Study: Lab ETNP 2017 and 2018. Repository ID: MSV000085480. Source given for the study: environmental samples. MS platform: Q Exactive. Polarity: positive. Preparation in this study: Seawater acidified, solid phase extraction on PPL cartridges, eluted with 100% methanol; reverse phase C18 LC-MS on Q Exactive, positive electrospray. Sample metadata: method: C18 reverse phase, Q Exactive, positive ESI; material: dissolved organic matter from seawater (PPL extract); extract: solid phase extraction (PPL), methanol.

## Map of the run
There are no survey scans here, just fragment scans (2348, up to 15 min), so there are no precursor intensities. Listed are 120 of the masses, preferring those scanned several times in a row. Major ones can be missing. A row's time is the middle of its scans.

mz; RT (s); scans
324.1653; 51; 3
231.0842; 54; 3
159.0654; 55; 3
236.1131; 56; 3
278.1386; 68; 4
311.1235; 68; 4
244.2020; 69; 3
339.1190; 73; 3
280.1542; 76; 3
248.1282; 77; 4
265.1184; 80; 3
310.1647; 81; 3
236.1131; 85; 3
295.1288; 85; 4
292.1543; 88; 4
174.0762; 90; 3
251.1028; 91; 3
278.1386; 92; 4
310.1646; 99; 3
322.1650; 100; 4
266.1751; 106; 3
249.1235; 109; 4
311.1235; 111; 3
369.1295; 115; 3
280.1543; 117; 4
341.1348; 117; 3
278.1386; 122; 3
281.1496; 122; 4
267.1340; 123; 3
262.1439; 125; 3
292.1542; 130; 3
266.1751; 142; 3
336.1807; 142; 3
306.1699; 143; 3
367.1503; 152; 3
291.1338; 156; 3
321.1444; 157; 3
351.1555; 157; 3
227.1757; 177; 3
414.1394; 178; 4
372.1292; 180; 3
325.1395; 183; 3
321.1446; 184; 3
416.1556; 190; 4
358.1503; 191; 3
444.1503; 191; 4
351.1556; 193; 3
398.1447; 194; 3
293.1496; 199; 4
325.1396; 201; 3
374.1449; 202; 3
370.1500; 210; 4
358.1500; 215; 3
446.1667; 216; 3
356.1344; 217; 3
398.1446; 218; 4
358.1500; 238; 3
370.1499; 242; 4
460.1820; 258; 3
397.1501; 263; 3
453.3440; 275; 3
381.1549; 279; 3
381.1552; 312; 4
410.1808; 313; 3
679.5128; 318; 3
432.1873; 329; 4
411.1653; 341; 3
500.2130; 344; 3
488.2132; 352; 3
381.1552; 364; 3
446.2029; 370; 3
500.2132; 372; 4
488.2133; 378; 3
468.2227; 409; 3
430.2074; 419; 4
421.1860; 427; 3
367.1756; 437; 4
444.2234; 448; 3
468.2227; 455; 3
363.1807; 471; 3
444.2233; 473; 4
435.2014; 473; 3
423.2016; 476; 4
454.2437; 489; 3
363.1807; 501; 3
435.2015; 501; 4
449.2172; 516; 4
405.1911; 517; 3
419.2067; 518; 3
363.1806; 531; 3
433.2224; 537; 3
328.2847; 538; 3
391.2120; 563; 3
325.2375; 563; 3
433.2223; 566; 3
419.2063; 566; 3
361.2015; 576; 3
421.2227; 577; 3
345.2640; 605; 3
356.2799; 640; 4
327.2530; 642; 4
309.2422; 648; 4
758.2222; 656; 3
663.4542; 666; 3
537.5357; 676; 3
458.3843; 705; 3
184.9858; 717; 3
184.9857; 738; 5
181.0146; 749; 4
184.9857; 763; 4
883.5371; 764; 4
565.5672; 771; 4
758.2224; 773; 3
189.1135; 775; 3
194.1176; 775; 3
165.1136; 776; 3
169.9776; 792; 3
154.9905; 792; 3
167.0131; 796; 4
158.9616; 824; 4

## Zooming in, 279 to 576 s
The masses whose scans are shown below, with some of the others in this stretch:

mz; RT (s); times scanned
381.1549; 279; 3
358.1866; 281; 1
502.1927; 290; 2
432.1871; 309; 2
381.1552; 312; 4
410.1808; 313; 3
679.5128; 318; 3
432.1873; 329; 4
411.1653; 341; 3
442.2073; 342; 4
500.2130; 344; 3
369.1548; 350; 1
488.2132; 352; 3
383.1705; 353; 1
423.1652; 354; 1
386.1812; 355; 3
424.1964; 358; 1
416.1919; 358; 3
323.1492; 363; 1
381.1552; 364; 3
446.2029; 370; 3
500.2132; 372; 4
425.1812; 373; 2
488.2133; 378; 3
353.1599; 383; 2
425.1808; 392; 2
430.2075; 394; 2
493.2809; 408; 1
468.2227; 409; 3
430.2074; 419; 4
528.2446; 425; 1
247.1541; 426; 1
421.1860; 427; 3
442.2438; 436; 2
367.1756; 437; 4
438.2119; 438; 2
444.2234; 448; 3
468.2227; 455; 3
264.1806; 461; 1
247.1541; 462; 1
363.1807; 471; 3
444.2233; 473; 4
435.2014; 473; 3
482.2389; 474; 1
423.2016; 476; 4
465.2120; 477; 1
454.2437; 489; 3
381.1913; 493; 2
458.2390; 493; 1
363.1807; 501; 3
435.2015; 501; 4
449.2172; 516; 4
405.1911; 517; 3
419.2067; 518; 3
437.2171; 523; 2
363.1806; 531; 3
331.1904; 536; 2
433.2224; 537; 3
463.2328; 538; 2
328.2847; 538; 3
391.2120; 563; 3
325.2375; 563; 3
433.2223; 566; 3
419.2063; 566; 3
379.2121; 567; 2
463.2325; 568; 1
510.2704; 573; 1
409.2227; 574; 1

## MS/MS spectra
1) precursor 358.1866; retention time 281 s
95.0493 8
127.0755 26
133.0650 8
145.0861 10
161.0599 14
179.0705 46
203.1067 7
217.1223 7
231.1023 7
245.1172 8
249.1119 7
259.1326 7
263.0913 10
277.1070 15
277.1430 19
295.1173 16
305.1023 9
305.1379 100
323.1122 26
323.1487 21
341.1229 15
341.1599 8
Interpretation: C17H28NO7+; most likely C17H24O7 as [M+NH4]+. No structure assigned. Estimated probability 0.90.
Fragment ions: 95.0493 C6H7O+; 127.0755 C7H11O2+; 133.0650 C9H9O+; 145.0861 C7H13O3+; 161.0599 C10H9O2+; 179.0705 C10H11O3+; 217.1223 C14H17O2+; 231.1023 C14H15O3+; 245.1172 C15H17O3+; 249.1119 C14H17O4+; 259.1326 C16H19O3+; 263.0913 C14H15O5+; 277.1070 C15H17O5+; 277.1430 C16H21O4+; 295.1173 C15H19O6+; 305.1379 C17H21O5+ (2 H2O + NH3 lost); 323.1487 C17H23O6+ (H2O + NH3 lost); 341.1599 C17H25O7+ (NH3 lost)

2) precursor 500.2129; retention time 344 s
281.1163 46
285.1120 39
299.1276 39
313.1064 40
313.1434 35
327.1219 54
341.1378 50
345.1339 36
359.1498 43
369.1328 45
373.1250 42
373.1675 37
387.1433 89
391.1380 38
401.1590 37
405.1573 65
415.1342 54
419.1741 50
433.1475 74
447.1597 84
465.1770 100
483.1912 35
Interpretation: C23H34NO11+; most likely C23H30O11 as [M+NH4]+. No structure assigned. Estimated probability 0.96.
Fragment ions: 341.1378 C20H21O5+; 359.1498 C20H23O6+; 369.1328 C21H21O6+; 387.1433 C21H23O7+; 391.1380 C20H23O8+; 401.1590 C22H25O7+; 433.1475 C22H25O9+; 465.1770 C23H29O10+ (H2O + NH3 lost)

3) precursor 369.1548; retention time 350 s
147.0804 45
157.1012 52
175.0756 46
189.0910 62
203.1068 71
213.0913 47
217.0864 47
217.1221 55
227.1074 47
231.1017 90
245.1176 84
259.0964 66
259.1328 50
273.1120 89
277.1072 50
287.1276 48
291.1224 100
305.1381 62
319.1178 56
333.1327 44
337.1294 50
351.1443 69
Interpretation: The ion is C18H25O8+. Estimated probability 0.98.
Fragment ions: 147.0804 C10H11O+; 157.1012 C12H13+; 175.0756 C11H11O2+; 189.0910 C12H13O2+; 203.1068 C13H15O2+; 217.0864 C13H13O3+; 217.1221 C14H17O2+; 227.1074 C15H15O2+; 231.1017 C14H15O3+; 245.1176 C15H17O3+; 259.0964 C15H15O4+; 259.1328 C16H19O3+; 273.1120 C16H17O4+; 277.1072 C15H17O5+ (C3H8O3 lost); 287.1276 C17H19O4+; 291.1224 C16H19O5+ (C2H6O3 lost); 305.1381 C17H21O5+ (CH2O2 + H2O lost); 319.1178 C17H19O6+; 333.1327 C18H21O6+ (2 H2O lost); 337.1294 C17H21O7+ (CH4O lost); 351.1443 C18H23O7+ (H2O lost)

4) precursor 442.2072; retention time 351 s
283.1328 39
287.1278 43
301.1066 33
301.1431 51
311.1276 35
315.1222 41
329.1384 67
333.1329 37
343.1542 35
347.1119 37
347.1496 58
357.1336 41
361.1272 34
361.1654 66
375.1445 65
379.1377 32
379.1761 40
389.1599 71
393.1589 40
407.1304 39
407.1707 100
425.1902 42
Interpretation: C21H32NO9+; most likely C21H28O9 as [M+NH4]+. No structure assigned. Estimated probability 0.97.
Fragment ions: 283.1328 C18H19O3+; 301.1431 C18H21O4+; 311.1276 C19H19O4+; 315.1222 C18H19O5+; 329.1384 C19H21O5+; 333.1329 C18H21O6+; 343.1542 C20H23O5+; 347.1119 C18H19O7+; 347.1496 C19H23O6+; 357.1336 C20H21O6+; 361.1272 C19H21O7+; 361.1654 C20H25O6+; 375.1445 C20H23O7+; 379.1377 C19H23O8+; 379.1761 C20H27O7+ (CH5NO2 lost); 389.1599 C21H25O7+ (2 H2O + NH3 lost); 407.1707 C21H27O8+ (H2O + NH3 lost)

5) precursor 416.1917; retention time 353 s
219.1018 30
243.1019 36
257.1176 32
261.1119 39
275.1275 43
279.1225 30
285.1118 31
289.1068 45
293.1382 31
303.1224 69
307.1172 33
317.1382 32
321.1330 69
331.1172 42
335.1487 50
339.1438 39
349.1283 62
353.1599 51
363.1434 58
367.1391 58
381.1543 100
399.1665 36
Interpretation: C19H30NO9+; most likely C19H26O9 as [M+NH4]+. No structure assigned. Estimated probability 0.97.
Fragment ions: 219.1018 C13H15O3+; 257.1176 C16H17O3+; 275.1275 C16H19O4+; 279.1225 C15H19O5+; 285.1118 C17H17O4+; 289.1068 C16H17O5+; 293.1382 C16H21O5+; 303.1224 C17H19O5+; 307.1172 C16H19O6+; 317.1382 C18H21O5+; 321.1330 C17H21O6+; 331.1172 C18H19O6+; 335.1487 C18H23O6+; 339.1438 C17H23O7+ (C2H7NO2 lost); 349.1283 C18H21O7+; 353.1599 C18H25O7+ (CH5NO2 lost); 363.1434 C19H23O7+ (2 H2O + NH3 lost); 367.1391 C18H23O8+; 381.1543 C19H25O8+ (H2O + NH3 lost); 399.1665 C19H27O9+ (NH3 lost)

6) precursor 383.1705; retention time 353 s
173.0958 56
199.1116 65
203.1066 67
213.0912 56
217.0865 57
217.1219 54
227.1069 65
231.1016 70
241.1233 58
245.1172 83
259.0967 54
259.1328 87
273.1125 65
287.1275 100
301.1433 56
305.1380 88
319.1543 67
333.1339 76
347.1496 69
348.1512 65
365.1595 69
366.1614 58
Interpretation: C19H27O8+; most likely C19H26O8 as [M+H]+. No structure assigned. Estimated probability 0.96.
Fragment ions: 173.0958 C12H13O+; 199.1116 C14H15O+; 203.1066 C13H15O2+; 217.0865 C13H13O3+; 217.1219 C14H17O2+; 231.1016 C14H15O3+; 241.1233 C16H17O2+; 245.1172 C15H17O3+; 259.1328 C16H19O3+; 273.1125 C16H17O4+; 287.1275 C17H19O4+; 301.1433 C18H21O4+; 305.1380 C17H21O5+ (C2H6O3 lost); 319.1543 C18H23O5+ (CH2O2 + H2O lost); 333.1339 C18H21O6+; 347.1496 C19H23O6+ (2 H2O lost); 365.1595 C19H25O7+ (H2O lost)

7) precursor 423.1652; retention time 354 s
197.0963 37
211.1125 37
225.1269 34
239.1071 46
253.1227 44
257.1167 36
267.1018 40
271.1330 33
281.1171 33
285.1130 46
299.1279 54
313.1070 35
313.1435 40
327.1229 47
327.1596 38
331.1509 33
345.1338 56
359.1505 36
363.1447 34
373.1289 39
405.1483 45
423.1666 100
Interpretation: The ion is C21H27O9+. Estimated probability 1.00.
Fragment ions: 197.0963 C14H13O+; 211.1125 C15H15O+; 225.1269 C16H17O+; 239.1071 C16H15O2+; 253.1227 C17H17O2+; 257.1167 C16H17O3+; 271.1330 C17H19O3+; 281.1171 C18H17O3+; 285.1130 C17H17O4+; 299.1279 C18H19O4+; 313.1070 C18H17O5+; 313.1435 C19H21O4+; 327.1229 C19H19O5+; 327.1596 C20H23O4+ (CH4O5 lost); 345.1338 C19H21O6+ (C2H6O3 lost); 359.1505 C20H23O6+ (CH2O2 + H2O lost); 363.1447 C19H23O7+ (C2H4O2 lost); 373.1289 C20H21O7+; 423.1666 C21H27O9+ (precursor)

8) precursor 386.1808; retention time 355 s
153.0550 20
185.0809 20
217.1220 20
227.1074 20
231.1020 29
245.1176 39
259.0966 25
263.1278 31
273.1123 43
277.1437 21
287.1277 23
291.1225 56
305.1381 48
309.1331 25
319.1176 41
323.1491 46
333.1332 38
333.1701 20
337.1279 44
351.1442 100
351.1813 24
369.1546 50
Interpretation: C18H28NO8+; most likely C18H24O8 as [M+NH4]+. No structure assigned. Estimated probability 0.99.
Fragment ions: 153.0550 C8H9O3+; 185.0809 C9H13O4+; 217.1220 C14H17O2+; 227.1074 C15H15O2+; 245.1176 C15H17O3+; 259.0966 C15H15O4+; 263.1278 C15H19O4+; 273.1123 C16H17O4+; 277.1437 C16H21O4+; 287.1277 C17H19O4+; 291.1225 C16H19O5+; 305.1381 C17H21O5+; 309.1331 C16H21O6+ (C2H7NO2 lost); 319.1176 C17H19O6+; 323.1491 C17H23O6+ (CH5NO2 lost); 333.1332 C18H21O6+ (2 H2O + NH3 lost); 337.1279 C17H21O7+; 351.1442 C18H23O7+ (H2O + NH3 lost); 369.1546 C18H25O8+ (NH3 lost)

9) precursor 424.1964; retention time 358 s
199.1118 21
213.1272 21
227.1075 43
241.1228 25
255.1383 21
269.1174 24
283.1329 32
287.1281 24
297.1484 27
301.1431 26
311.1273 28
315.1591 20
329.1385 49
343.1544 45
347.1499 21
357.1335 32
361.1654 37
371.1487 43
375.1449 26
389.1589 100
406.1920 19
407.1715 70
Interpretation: C21H30NO8+; most likely C21H26O8 as [M+NH4]+. No structure assigned. Estimated probability 0.94.
Fragment ions: 199.1118 C14H15O+; 213.1272 C15H17O+; 227.1075 C15H15O2+; 241.1228 C16H17O2+; 255.1383 C17H19O2+; 283.1329 C18H19O3+; 287.1281 C17H19O4+; 297.1484 C19H21O3+; 301.1431 C18H21O4+; 311.1273 C19H19O4+; 315.1591 C19H23O4+; 329.1385 C19H21O5+; 343.1544 C20H23O5+; 347.1499 C19H23O6+ (C2H7NO2 lost); 357.1335 C20H21O6+; 361.1654 C20H25O6+ (CH5NO2 lost); 371.1487 C21H23O6+ (2 H2O + NH3 lost); 375.1449 C20H23O7+; 389.1589 C21H25O7+ (H2O + NH3 lost); 407.1715 C21H27O8+ (NH3 lost)

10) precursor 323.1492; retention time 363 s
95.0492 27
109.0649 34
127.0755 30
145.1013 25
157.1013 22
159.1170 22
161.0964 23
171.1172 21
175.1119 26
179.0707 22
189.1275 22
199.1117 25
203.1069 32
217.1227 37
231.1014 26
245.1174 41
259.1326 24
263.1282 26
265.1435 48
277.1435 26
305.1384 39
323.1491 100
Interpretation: The ion is C17H23O6+. Estimated probability 1.00.
Fragment ions: 95.0492 C6H7O+; 109.0649 C7H9O+; 127.0755 C7H11O2+; 145.1013 C11H13+; 157.1013 C12H13+; 159.1170 C12H15+; 161.0964 C11H13O+; 171.1172 C13H15+; 175.1119 C12H15O+; 179.0707 C10H11O3+; 189.1275 C13H17O+; 199.1117 C14H15O+; 203.1069 C13H15O2+; 217.1227 C14H17O2+; 231.1014 C14H15O3+ (C3H8O3 lost); 245.1174 C15H17O3+ (C2H6O3 lost); 259.1326 C16H19O3+ (CH2O2 + H2O lost); 263.1282 C15H19O4+ (C2H4O2 lost); 265.1435 C15H21O4+ (C2H2O2 lost); 277.1435 C16H21O4+ (CH2O2 lost); 305.1384 C17H21O5+ (H2O lost); 323.1491 C17H23O6+ (precursor)

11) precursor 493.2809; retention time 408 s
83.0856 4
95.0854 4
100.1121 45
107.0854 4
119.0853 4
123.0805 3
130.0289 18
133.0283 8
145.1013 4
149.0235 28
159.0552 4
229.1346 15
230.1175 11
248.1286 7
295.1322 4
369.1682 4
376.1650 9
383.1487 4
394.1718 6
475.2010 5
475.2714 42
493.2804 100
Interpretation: The ion is C28H37N4O4+. Estimated probability 0.96. Class: Benzene and substituted derivatives.
Fragment ions: 83.0856 C6H11+; 95.0854 C7H11+; 100.1121 C6H14N+; 107.0854 C8H11+; 119.0853 C9H11+; 123.0805 C8H11O+; 133.0283 C8H5O2+; 145.1013 C11H13+; 149.0235 C8H5O3+; 159.0552 C9H7N2O+; 229.1346 C14H17N2O+; 230.1175 C14H16NO2+; 248.1286 C14H18NO3+; 295.1322 C19H19O3+; 376.1650 C22H22N3O3+; 475.2714 C28H35N4O3+ (H2O lost); 493.2804 C28H37N4O4+ (precursor)

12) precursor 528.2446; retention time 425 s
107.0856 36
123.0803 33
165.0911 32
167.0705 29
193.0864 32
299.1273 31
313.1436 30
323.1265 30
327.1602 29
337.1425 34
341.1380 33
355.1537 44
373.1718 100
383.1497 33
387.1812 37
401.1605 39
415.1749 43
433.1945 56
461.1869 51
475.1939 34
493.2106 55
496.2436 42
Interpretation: The ion is C25H38NO11+. Estimated probability 0.90.
Fragment ions: 107.0856 C8H11+; 123.0803 C8H11O+; 165.0911 C10H13O2+; 167.0705 C9H11O3+; 193.0864 C11H13O3+; 373.1718 C14H29O11+; 383.1497 C22H23O6+; 387.1812 C22H27O6+; 401.1605 C22H25O7+; 415.1749 C23H27O7+; 433.1945 C19H31NO10+•

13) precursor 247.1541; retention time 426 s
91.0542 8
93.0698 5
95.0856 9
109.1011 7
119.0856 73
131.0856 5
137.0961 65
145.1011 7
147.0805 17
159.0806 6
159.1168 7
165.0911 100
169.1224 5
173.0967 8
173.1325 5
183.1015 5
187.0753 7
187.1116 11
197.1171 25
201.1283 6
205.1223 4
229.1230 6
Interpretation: C12H23O5+; most likely C12H22O5 as [M+H]+. No structure assigned. Estimated probability 0.99.
Fragment ions: 91.0542 C7H7+; 93.0698 C7H9+; 95.0856 C7H11+; 109.1011 C8H13+; 119.0856 C9H11+; 131.0856 C10H11+; 137.0961 C9H13O+; 145.1011 C11H13+; 147.0805 C10H11O+; 159.0806 C11H11O+; 165.0911 C10H13O2+; 169.1224 C10H17O2+ (C2H6O3 lost); 183.1015 C10H15O3+; 197.1171 C11H17O3+

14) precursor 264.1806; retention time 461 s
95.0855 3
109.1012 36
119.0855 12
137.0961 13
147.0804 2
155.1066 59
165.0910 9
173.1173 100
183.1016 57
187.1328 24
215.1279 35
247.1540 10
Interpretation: C12H26NO5+; most likely C12H22O5 as [M+NH4]+. No structure assigned. Estimated probability 0.98.
Possible structures for C12H22O5 [M+NH4]+ (probability): dimethyl 2-hydroxydecanedioate, COC(=O)CCCCCCCC(O)C(=O)OC (0.45); dimethyl 2-methoxynonanedioate, COC(=O)CCCCCCC(OC)C(=O)OC (0.04); not listed (0.51)
Fragment ions: 109.1012 C8H13+; 119.0855 C9H11+; 137.0961 C9H13O+; 155.1066 C9H15O2+; 165.0910 C10H13O2+; 173.1173 C9H17O3+ (C3H9NO2 lost); 183.1016 C10H15O3+; 187.1328 C10H19O3+ (C2H7NO2 lost); 215.1279 C11H19O4+; 247.1540 C12H23O5+ (NH3 lost)

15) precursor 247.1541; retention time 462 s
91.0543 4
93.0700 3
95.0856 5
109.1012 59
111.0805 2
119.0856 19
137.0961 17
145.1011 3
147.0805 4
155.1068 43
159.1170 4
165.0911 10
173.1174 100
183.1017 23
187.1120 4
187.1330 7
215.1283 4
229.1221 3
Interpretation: Elutes with scan 14, and together they fit one molecule, C12H22O5, as [M+NH4]+ there and [M+H]+ here. [M+H]+ of C12H22O5; a weak lead is dimethyl 2-hydroxydecanedioate, COC(=O)CCCCCCCC(O)C(=O)OC or something close to it. Estimated probability 0.51.
Possible structures for C12H22O5 [M+H]+ (probability): dimethyl 2-hydroxydecanedioate, COC(=O)CCCCCCCC(O)C(=O)OC (0.35); not listed (0.65)
Fragment ions: 95.0856 C7H11+; 109.1012 C8H13+; 119.0856 C9H11+; 137.0961 C9H13O+; 155.1068 C9H15O2+ (C3H8O3 lost); 165.0911 C10H13O2+; 173.1174 C9H17O3+ (C3H6O2 lost); 183.1017 C10H15O3+; 187.1330 C10H19O3+ (C2H4O2 lost); 215.1283 C11H19O4+ (CH4O lost)

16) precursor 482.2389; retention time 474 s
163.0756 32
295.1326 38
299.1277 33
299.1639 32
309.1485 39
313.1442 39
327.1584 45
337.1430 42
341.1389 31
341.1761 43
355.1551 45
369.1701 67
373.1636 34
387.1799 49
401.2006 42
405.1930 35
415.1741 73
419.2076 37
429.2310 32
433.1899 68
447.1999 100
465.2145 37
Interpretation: C24H36NO9+; most likely C24H32O9 as [M+NH4]+. No structure assigned. Estimated probability 0.94.
Fragment ions: 163.0756 C10H11O2+; 299.1639 C19H23O3+; 337.1430 C21H21O4+; 341.1761 C21H25O4+; 355.1551 C21H23O5+; 369.1701 C22H25O5+; 373.1636 C21H25O6+; 387.1799 C22H27O6+; 415.1741 C23H27O7+; 419.2076 C23H31O7+ (CH5NO2 lost); 447.1999 C24H31O8+ (H2O + NH3 lost)

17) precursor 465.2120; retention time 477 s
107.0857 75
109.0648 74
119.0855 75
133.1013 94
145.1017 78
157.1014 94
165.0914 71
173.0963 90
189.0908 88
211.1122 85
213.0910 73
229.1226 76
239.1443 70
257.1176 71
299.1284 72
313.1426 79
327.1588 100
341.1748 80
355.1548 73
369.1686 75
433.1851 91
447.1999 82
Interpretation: Elutes with scan 16, and together they fit one molecule, C24H32O9, as [M+NH4]+ there and [M+H]+ here. The ion is then C24H33O9+.
Fragment ions: 107.0857 C8H11+; 109.0648 C7H9O+; 119.0855 C9H11+; 133.1013 C10H13+; 145.1017 C11H13+; 157.1014 C12H13+; 165.0914 C10H13O2+; 173.0963 C12H13O+; 189.0908 C12H13O2+; 211.1122 C15H15O+; 213.0910 C14H13O2+; 229.1226 C15H17O2+; 257.1176 C16H17O3+; 299.1284 C18H19O4+; 313.1426 C19H21O4+; 327.1588 C20H23O4+; 341.1748 C21H25O4+; 355.1548 C21H23O5+; 369.1686 C22H25O5+; 433.1851 C23H29O8+ (CH4O lost); 447.1999 C24H31O8+ (H2O lost)

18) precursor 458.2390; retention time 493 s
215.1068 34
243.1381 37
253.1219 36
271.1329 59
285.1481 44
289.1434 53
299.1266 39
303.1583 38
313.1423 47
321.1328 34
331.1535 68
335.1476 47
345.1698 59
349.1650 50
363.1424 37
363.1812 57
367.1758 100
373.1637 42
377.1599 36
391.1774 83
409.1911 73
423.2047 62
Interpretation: C22H36NO9+; most likely C22H32O9 as [M+NH4]+. No structure assigned. Estimated probability 0.94.
Fragment ions: 215.1068 C14H15O2+; 243.1381 C16H19O2+; 313.1423 C19H21O4+; 331.1535 C19H23O5+; 345.1698 C20H25O5+; 349.1650 C19H25O6+; 363.1424 C19H23O7+; 363.1812 C20H27O6+; 367.1758 C19H27O7+ (C3H9NO2 lost); 373.1637 C21H25O6+; 377.1599 C20H25O7+

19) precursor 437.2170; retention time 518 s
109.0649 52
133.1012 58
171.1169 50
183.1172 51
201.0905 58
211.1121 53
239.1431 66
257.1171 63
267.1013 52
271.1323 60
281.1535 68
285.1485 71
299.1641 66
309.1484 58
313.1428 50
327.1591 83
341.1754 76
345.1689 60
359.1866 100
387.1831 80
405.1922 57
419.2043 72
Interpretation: C23H33O8+; most likely C23H32O8 as [M+H]+. No structure assigned. Estimated probability 0.85. Class: Prenol lipids.
Fragment ions: 109.0649 C7H9O+; 133.1012 C10H13+; 171.1169 C13H15+; 183.1172 C14H15+; 201.0905 C13H13O2+; 211.1121 C15H15O+; 239.1431 C17H19O+; 257.1171 C16H17O3+; 271.1323 C17H19O3+; 285.1485 C18H21O3+; 299.1641 C19H23O3+; 309.1484 C20H21O3+; 327.1591 C20H23O4+; 341.1754 C21H25O4+; 345.1689 C20H25O5+ (C3H8O3 lost); 359.1866 C21H27O5+ (C2H6O3 lost); 405.1922 C22H29O7+ (CH4O lost)

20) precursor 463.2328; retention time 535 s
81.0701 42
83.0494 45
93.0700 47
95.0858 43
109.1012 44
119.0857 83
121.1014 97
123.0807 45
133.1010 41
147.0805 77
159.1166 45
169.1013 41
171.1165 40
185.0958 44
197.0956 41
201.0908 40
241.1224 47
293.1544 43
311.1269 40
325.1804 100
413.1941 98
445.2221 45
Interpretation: The ion is C25H35O8+. Estimated probability 0.98.
Fragment ions: 81.0701 C6H9+; 83.0494 C5H7O+; 93.0700 C7H9+; 95.0858 C7H11+; 109.1012 C8H13+; 119.0857 C9H11+; 121.1014 C9H13+; 123.0807 C8H11O+; 133.1010 C10H13+; 147.0805 C10H11O+; 159.1166 C12H15+; 169.1013 C13H13+; 171.1165 C13H15+; 185.0958 C13H13O+; 197.0956 C14H13O+; 201.0908 C13H13O2+; 241.1224 C16H17O2+; 325.1804 C21H25O3+; 445.2221 C25H33O7+ (H2O lost)

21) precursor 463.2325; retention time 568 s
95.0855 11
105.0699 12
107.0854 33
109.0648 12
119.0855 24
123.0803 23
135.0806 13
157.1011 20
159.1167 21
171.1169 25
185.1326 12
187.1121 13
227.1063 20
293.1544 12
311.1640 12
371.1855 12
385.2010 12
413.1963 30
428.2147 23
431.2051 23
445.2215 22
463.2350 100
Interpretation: The ion is C25H35O8+. Estimated probability 0.96.
Fragment ions: 95.0855 C7H11+; 105.0699 C8H9+; 107.0854 C8H11+; 109.0648 C7H9O+; 119.0855 C9H11+; 123.0803 C8H11O+; 135.0806 C9H11O+; 157.1011 C12H13+; 159.1167 C12H15+; 171.1169 C13H15+; 185.1326 C14H17+; 187.1121 C13H15O+; 227.1063 C15H15O2+; 311.1640 C20H23O3+; 371.1855 C22H27O5+ (C3H8O3 lost); 385.2010 C23H29O5+ (C2H6O3 lost); 413.1963 C24H29O6+; 431.2051 C24H31O7+ (CH4O lost); 445.2215 C25H33O7+ (H2O lost); 463.2350 C25H35O8+ (precursor)

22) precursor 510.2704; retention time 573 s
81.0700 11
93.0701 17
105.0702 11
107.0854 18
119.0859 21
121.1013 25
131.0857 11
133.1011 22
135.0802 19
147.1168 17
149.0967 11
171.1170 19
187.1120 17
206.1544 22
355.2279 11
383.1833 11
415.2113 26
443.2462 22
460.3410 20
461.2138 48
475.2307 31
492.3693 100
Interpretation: Small ions: 171.1170 C13H15+, 149.0967 C10H13O+, 147.1168 C11H15+, 133.1011 C10H13+, 131.0857 C10H11+, 121.1013 C9H13+, 119.0859 C9H11+, 107.0854 C8H11+, 105.0702 C8H9+, 93.0701 C7H9+, 81.0700 C6H9+. No confident formula. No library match.

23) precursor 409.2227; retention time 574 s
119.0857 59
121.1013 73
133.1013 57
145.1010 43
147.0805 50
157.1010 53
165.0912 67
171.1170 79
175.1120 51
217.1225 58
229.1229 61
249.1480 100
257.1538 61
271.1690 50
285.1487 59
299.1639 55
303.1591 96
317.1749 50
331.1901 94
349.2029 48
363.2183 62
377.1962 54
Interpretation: C22H33O7+; most likely C22H32O7 as [M+H]+. No structure assigned. Estimated probability 0.85.
Fragment ions: 119.0857 C9H11+; 121.1013 C9H13+; 133.1013 C10H13+; 145.1010 C11H13+; 147.0805 C10H11O+; 157.1010 C12H13+; 165.0912 C10H13O2+; 171.1170 C13H15+; 175.1120 C12H15O+; 217.1225 C14H17O2+; 229.1229 C15H17O2+; 249.1480 C15H21O3+; 257.1538 C17H21O2+; 271.1690 C18H23O2+; 299.1639 C19H23O3+; 303.1591 C18H23O4+; 317.1749 C19H25O4+ (C3H8O3 lost); 331.1901 C20H27O4+ (C2H6O3 lost); 363.2183 C21H31O5+ (CH2O2 lost); 377.1962 C21H29O6+ (CH4O lost)

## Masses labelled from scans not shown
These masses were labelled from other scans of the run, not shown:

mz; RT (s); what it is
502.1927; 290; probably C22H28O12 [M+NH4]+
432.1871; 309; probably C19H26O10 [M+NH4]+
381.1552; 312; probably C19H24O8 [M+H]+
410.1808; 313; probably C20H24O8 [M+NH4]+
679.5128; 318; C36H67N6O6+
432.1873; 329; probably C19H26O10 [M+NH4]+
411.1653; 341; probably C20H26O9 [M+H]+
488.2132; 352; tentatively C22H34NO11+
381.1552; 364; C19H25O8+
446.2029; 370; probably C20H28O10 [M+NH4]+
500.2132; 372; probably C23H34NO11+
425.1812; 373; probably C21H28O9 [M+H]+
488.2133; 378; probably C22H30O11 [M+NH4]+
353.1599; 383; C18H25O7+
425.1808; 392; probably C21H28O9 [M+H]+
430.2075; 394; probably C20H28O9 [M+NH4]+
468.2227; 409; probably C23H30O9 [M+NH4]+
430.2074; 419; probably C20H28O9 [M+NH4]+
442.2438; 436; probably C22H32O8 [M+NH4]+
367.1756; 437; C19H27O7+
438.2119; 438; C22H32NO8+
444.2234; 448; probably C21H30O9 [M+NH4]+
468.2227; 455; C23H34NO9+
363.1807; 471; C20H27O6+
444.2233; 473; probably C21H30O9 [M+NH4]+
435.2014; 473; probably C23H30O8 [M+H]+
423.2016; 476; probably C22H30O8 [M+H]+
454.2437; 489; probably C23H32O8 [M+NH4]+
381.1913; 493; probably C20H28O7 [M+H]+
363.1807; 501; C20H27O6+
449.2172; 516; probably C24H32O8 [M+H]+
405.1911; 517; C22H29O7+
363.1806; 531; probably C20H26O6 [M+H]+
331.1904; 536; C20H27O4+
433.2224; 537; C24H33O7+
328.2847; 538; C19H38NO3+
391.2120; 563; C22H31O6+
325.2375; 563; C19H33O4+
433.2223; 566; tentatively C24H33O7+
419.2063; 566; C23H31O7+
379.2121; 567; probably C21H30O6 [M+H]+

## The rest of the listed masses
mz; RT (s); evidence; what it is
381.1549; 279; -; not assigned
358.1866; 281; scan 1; probably C17H24O7 [M+NH4]+
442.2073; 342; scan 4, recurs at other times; probably C21H28O9 [M+NH4]+ (perhaps background, or a peak's tail)
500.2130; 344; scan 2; probably C23H30O11 [M+NH4]+
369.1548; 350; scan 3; C18H25O8+
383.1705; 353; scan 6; probably C19H26O8 [M+H]+
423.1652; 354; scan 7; C21H27O9+
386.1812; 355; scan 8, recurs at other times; probably C18H24O8 [M+NH4]+ (perhaps background, or a peak's tail)
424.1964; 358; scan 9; probably C21H26O8 [M+NH4]+
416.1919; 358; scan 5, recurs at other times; probably C19H26O9 [M+NH4]+ (perhaps background, or a peak's tail)
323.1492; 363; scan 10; C17H23O6+
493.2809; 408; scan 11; C28H37N4O4+
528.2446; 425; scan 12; C25H38NO11+
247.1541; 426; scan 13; probably C12H22O5 [M+H]+
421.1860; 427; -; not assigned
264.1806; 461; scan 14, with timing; probably [M+NH4]+ of the molecule that gives 247.1541 (tentatively dimethyl 2-hydroxydecanedioate or an isomer)
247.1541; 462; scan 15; tentatively dimethyl 2-hydroxydecanedioate or an isomer, C12H22O5 [M+H]+
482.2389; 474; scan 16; probably C24H32O9 [M+NH4]+
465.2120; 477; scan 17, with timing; probably [M+H]+ of the molecule that gives 482.2389 (C24H32O9)
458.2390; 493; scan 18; probably C22H32O9 [M+NH4]+
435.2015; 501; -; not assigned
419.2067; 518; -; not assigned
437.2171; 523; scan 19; probably C23H32O8 [M+H]+
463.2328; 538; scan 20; C25H35O8+
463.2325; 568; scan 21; C25H35O8+
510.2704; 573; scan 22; not assigned
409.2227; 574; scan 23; probably C22H32O7 [M+H]+

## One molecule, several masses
- At 462 s, 2 masses probably come from one molecule, tentatively dimethyl 2-hydroxydecanedioate or an isomer (C12H22O5): 247.1541 [M+H]+ and 264.1806 [M+NH4]+.
- At 474 s, 2 masses probably come from one molecule, C24H32O9: 482.2389 [M+NH4]+ and 465.2120 [M+H]+.